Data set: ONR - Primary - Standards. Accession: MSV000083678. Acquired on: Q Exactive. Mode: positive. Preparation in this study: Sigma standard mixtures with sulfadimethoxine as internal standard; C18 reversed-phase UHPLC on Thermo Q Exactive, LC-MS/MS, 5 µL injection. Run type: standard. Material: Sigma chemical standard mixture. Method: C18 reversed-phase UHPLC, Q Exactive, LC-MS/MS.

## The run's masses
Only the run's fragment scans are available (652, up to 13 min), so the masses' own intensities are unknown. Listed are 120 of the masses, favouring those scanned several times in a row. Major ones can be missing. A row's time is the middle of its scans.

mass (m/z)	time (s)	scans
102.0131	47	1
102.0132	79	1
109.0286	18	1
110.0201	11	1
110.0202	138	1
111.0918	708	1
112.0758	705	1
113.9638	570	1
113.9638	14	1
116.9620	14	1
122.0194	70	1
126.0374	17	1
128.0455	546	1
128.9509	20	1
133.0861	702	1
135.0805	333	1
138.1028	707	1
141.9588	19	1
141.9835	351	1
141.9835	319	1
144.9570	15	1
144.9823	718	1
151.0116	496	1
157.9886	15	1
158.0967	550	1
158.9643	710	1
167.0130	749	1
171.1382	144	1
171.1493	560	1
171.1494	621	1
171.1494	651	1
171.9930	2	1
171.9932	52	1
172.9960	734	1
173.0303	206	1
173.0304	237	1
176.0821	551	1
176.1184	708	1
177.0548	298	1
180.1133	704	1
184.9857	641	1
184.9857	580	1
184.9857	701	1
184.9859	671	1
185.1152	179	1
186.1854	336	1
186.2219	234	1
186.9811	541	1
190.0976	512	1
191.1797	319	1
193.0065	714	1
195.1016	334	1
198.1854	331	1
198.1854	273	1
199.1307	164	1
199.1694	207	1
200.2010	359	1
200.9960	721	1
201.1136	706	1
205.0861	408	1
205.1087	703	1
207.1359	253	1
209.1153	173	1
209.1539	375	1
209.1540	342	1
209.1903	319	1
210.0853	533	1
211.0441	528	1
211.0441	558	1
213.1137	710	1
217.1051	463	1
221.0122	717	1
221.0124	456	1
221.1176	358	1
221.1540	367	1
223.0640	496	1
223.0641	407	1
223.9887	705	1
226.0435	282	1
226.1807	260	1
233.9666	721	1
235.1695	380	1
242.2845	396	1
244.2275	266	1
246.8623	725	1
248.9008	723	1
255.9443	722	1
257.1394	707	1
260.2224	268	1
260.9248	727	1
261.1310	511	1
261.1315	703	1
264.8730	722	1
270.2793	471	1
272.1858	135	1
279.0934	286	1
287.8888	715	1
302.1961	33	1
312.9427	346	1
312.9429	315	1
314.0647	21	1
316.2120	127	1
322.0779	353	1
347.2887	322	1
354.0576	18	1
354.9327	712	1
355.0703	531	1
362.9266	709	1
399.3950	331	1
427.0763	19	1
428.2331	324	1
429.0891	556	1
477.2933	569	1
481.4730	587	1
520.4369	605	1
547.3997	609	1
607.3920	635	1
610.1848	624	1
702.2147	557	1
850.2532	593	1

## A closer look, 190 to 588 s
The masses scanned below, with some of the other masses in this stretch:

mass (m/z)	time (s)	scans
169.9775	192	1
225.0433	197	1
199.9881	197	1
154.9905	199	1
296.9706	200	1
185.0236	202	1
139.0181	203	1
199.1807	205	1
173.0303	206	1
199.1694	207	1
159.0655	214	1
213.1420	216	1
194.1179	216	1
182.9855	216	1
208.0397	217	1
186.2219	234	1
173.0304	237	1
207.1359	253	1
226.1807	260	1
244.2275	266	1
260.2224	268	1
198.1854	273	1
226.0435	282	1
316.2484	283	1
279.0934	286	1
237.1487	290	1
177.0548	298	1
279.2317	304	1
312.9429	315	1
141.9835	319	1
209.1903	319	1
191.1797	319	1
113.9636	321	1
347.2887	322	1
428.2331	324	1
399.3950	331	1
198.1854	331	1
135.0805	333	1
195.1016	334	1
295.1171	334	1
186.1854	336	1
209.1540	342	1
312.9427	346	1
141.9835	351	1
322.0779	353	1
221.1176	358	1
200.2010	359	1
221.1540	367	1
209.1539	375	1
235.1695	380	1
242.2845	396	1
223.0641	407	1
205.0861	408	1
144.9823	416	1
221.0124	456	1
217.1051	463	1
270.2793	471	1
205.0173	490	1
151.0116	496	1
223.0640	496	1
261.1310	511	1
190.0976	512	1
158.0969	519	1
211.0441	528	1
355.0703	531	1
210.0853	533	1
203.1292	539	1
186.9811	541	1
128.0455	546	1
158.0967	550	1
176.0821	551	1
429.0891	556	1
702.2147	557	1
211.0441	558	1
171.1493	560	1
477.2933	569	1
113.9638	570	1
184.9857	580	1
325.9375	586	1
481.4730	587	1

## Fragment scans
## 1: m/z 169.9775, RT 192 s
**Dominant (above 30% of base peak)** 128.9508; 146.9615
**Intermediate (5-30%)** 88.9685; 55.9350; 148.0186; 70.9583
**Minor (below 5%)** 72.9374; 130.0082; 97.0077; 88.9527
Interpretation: Reads as inorganic or metal-containing ion.

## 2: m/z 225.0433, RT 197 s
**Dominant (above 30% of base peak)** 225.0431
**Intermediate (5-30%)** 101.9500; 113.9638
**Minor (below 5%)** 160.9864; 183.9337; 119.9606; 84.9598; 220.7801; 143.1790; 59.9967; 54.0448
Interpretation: Reads as inorganic or metal-containing ion.

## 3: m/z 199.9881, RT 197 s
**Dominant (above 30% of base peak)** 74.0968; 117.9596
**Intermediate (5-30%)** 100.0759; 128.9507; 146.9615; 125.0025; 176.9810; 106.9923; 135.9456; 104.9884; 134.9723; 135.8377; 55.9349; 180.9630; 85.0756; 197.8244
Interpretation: Reads as inorganic or metal-containing ion.

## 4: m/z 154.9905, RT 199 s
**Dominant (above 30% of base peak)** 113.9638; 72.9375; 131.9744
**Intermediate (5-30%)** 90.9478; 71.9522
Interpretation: Reads as inorganic or metal-containing ion.

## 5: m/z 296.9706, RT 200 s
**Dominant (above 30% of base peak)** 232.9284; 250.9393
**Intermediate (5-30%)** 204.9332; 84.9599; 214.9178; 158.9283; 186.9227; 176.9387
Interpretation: Reads as inorganic or metal-containing ion.

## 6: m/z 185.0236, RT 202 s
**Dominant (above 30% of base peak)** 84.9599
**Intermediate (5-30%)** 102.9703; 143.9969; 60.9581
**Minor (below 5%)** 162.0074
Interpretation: Reads as inorganic or metal-containing ion.

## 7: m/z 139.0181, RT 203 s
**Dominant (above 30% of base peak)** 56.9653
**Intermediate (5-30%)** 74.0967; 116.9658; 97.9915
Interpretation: Reads as inorganic or metal-containing ion.

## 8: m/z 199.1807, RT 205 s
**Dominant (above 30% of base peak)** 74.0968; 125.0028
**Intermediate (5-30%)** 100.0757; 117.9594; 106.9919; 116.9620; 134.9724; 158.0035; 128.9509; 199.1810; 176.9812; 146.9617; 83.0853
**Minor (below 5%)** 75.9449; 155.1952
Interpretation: Tentative composition C11H23N2O+. Some main peaks are unassigned, so the spectrum may be mixed.

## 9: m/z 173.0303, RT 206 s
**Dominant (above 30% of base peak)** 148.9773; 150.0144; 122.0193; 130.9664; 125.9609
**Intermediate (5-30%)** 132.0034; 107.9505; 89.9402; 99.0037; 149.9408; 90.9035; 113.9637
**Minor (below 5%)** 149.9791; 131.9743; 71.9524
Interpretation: Reads as inorganic or metal-containing ion.

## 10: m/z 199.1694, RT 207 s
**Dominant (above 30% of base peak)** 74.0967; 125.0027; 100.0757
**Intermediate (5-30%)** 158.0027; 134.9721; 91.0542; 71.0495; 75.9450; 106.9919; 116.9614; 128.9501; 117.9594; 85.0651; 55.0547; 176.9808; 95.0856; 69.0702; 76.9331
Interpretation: Ion C12H23O2+, likely [M+H]+ of C12H22O2; structure open. Some main peaks are unassigned, so the spectrum may be mixed.

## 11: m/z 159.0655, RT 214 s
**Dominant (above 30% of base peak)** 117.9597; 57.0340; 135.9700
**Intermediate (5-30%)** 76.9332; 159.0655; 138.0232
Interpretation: Reads as inorganic or metal-containing ion. This scan alone may not settle the call.

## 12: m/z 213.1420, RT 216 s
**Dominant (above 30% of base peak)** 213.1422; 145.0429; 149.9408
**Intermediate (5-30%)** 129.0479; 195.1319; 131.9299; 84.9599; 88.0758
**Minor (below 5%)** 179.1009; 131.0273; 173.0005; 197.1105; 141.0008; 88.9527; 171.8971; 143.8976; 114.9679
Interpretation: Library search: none. No formula scored well. Mass differences fit H2O to 195.1319.

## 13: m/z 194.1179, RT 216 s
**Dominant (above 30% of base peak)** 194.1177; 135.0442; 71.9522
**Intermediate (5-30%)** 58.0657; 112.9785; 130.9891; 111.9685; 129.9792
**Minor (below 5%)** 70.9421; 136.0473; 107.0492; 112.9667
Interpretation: Ion C11H16NO2+, likely [M]+ of C11H16NO2; structure open.

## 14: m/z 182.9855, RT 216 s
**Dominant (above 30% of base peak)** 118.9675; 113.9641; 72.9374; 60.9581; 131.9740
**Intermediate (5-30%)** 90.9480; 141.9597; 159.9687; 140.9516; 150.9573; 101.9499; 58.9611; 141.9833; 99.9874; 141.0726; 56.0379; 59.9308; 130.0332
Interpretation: Reads as inorganic or metal-containing ion.

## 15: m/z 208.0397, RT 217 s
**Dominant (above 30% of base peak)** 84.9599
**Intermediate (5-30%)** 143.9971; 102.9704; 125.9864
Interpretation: Probably not a sample metabolite as such: calcium adduct ion, CaC7H10N3O2+.

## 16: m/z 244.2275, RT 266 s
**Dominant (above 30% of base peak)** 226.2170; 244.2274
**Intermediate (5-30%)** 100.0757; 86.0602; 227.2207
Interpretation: Ion C14H30NO2+, likely [M+H]+ of C14H29NO2; structure open.
Peaks: 244.2274 C14H30NO2+ precursor; 226.2170 C14H28NO+ (loss of H2O); 100.0757 C5H10NO+; 86.0602 C4H8NO+

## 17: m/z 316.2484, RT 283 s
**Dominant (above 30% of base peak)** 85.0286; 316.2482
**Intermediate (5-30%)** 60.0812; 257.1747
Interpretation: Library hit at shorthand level: CAR 10:0 | C17H33NO4 | [M+H]+. Belongs to acylcarnitine.
Peaks: 316.2482 C17H34NO4+ precursor; 257.1747 C14H25O4+ (loss of C3H9N); 85.0286 C4H5O2+; 60.0812 C3H10N+

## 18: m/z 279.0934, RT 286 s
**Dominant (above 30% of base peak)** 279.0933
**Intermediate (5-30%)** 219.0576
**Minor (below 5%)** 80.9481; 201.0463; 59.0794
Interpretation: Tentative composition C18H16OP+.

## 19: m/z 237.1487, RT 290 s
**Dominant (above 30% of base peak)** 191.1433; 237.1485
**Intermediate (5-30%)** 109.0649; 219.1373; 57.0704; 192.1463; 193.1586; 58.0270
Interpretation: Ion C14H21O3+, likely [M+H]+ of C14H20O3; structure open.
Peaks: 237.1485 C14H21O3+ precursor; 219.1373 C14H19O2+ (loss of H2O); 193.1586 C13H21O+ (loss of CO2); 191.1433 C13H19O+ (loss of CH2O2); 109.0649 C7H9O+; 57.0704 C4H9+

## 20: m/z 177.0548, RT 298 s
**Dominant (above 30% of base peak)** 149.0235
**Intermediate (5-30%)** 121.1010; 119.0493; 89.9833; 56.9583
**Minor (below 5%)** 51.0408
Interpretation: Composition C10H9O3+; not identified further.
Structure candidates for C10H10O4 [M+H-H2O]+, most likely first: Monoethyl phthalate, CCOC(=O)c1ccccc1C(=O)O: 29%; other: 71%
Peaks: 149.0235 C8H5O3+ (loss of C2H4); 119.0493 C8H7O+ (loss of C2H2O2)

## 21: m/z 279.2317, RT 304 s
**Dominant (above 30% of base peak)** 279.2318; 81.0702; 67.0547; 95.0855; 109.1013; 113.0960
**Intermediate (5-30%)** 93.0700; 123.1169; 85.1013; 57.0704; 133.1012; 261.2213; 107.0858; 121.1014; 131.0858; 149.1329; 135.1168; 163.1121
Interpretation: Composition C18H31O2+; not identified further. Class: Fatty Acyls.
Peaks: 279.2318 C18H31O2+ precursor; 261.2213 C18H29O+ (loss of H2O); 163.1121 C11H15O+; 149.1329 C11H17+; 135.1168 C10H15+; 133.1012 C10H13+; 131.0858 C10H11+; 123.1169 C9H15+; 121.1014 C9H13+; 113.0960 C7H13O+; 109.1013 C8H13+; 107.0858 C8H11+; 95.0855 C7H11+; 93.0700 C7H9+; 85.1013 C6H13+; 81.0702 C6H9+; 67.0547 C5H7+; 57.0704 C4H9+

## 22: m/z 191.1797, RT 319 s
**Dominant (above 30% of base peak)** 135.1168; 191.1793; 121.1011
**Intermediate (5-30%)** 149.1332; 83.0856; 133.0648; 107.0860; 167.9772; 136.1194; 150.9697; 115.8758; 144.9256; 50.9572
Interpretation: Composition C14H23+; not identified further.
Structure candidates for C14H24O [M+H-H2O]+, most likely first: CC(C)=CC1(O)C2(C)CCC(C2)C1(C)C: 8%; 2-methyl-4-(2,6,6-trimethylcyclohexen-1-yl)but-3-en-2-ol, CC1=C(C=CC(C)(C)O)C(C)(C)CCC1: 4%; 1,2,3,3,5,6-hexamethylbicyclo[2.2.2]oct-5-en-2-ol, CC1=C(C)C2(C)CCC1C(C)(C)C2(C)O: 3%; other: 85%
Peaks: 191.1793 C14H23+ precursor; 149.1332 C11H17+ (loss of C3H6); 135.1168 C10H15+ (loss of C4H8); 121.1011 C9H13+ (loss of C5H10); 107.0860 C8H11+ (loss of C6H12); 83.0856 C6H11+

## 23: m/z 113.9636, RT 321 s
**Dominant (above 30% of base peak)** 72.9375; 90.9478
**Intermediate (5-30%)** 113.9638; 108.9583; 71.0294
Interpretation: Probably not a sample metabolite as such: iron adduct ion, FeC2H4NO+.

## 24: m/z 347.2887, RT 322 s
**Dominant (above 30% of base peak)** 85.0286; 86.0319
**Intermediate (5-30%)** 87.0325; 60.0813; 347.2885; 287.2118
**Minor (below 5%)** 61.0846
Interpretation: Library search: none. No formula scored well.

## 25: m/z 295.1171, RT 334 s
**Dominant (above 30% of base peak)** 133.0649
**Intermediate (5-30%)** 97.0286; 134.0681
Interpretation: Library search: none. Tentative formulas, best first: C15H19O6+, score 0.17. Mass differences fit C6H10O5 to 133.0649.

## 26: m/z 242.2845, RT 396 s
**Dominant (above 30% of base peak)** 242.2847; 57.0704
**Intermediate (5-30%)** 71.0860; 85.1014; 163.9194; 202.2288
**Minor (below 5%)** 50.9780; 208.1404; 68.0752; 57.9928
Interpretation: Composition C16H36N+; not identified further. Class: Organonitrogen compounds. This scan alone may not settle the call.
Peaks: 242.2847 C16H36N+ precursor; 85.1014 C6H13+; 71.0860 C5H11+; 57.0704 C4H9+

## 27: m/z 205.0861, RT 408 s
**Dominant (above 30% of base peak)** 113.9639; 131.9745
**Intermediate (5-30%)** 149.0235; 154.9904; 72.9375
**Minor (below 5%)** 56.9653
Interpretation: Tentative composition C12H13O3+. This spectrum alone may not be enough to confirm it. Some main peaks are unassigned, so the spectrum may be mixed.

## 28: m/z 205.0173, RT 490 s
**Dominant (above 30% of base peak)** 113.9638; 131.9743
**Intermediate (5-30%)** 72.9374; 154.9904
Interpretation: Reads as inorganic or metal-containing ion.

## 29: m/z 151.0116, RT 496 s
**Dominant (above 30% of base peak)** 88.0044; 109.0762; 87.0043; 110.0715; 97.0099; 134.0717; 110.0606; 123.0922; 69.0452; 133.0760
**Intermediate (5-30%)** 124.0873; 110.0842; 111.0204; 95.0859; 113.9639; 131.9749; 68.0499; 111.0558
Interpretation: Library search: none. No formula scored well.

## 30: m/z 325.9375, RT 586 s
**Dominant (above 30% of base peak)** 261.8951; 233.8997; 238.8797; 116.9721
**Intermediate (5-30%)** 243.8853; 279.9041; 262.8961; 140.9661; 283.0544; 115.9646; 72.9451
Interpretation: Reads as inorganic or metal-containing ion.

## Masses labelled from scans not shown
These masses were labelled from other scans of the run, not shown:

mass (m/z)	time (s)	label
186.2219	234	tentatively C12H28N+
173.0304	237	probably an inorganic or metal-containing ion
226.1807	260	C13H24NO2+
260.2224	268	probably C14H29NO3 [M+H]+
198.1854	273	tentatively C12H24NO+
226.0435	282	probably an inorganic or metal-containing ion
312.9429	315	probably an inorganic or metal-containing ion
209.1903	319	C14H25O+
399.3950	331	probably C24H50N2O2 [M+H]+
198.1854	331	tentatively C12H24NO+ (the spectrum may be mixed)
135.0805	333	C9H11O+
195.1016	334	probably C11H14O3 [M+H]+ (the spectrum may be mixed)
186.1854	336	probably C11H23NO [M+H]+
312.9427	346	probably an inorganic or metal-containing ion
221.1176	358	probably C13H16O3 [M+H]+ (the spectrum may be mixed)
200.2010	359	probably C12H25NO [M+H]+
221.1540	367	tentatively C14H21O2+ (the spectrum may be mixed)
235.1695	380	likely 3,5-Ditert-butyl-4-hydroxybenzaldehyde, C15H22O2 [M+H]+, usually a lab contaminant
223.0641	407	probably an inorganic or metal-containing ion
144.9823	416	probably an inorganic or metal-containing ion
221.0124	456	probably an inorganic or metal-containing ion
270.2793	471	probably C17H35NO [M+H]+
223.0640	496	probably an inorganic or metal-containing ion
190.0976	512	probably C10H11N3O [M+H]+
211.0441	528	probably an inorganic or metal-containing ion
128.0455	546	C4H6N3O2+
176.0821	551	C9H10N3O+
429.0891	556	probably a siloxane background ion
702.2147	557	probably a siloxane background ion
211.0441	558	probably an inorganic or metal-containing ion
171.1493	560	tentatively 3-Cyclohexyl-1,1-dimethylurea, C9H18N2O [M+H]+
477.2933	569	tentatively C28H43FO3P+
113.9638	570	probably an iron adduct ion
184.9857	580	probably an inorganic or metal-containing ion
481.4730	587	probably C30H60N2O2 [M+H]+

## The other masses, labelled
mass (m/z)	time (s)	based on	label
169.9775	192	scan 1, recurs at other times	probably an inorganic or metal-containing ion (perhaps background, or a peak's tail)
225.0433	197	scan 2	probably an inorganic or metal-containing ion
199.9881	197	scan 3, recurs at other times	probably an inorganic or metal-containing ion (perhaps background, or a peak's tail)
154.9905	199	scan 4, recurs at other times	probably an inorganic or metal-containing ion (perhaps background, or a peak's tail)
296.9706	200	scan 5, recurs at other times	probably an inorganic or metal-containing ion (perhaps background, or a peak's tail)
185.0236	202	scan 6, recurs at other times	probably an inorganic or metal-containing ion (perhaps background, or a peak's tail)
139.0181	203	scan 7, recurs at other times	probably an inorganic or metal-containing ion (perhaps background, or a peak's tail)
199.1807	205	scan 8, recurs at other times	tentatively C11H23N2O+ (the spectrum may be mixed) (perhaps background, or a peak's tail)
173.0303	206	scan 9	probably an inorganic or metal-containing ion
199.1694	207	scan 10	probably C12H22O2 [M+H]+ (the spectrum may be mixed)
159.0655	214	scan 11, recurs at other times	probably an inorganic or metal-containing ion (perhaps background, or a peak's tail)
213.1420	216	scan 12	unlabelled
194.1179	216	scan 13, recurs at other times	probably C11H16NO2 [M]+ (perhaps background, or a peak's tail)
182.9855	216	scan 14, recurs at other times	probably an inorganic or metal-containing ion (perhaps background, or a peak's tail)
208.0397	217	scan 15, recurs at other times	probably a calcium adduct ion (perhaps background, or a peak's tail)
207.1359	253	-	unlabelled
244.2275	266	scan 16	probably C14H29NO2 [M+H]+
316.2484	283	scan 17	putatively CAR 10:0, C17H33NO4 [M+H]+
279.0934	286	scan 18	tentatively C18H16OP+
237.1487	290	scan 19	probably C14H20O3 [M+H]+
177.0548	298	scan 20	C10H9O3+
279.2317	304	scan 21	C18H31O2+
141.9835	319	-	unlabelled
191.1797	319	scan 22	C14H23+
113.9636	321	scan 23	probably an iron adduct ion
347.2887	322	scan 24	unlabelled
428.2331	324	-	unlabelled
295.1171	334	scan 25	unlabelled
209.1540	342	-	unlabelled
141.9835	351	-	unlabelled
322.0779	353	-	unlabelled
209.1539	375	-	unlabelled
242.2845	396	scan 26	probably C16H36N+
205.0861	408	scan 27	tentatively C12H13O3+ (the spectrum may be mixed)
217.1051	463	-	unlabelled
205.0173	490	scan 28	probably an inorganic or metal-containing ion
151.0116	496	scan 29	unlabelled
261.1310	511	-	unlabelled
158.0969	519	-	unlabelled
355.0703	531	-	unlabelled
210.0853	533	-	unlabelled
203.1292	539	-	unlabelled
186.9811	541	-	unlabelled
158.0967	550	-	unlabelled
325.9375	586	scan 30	probably an inorganic or metal-containing ion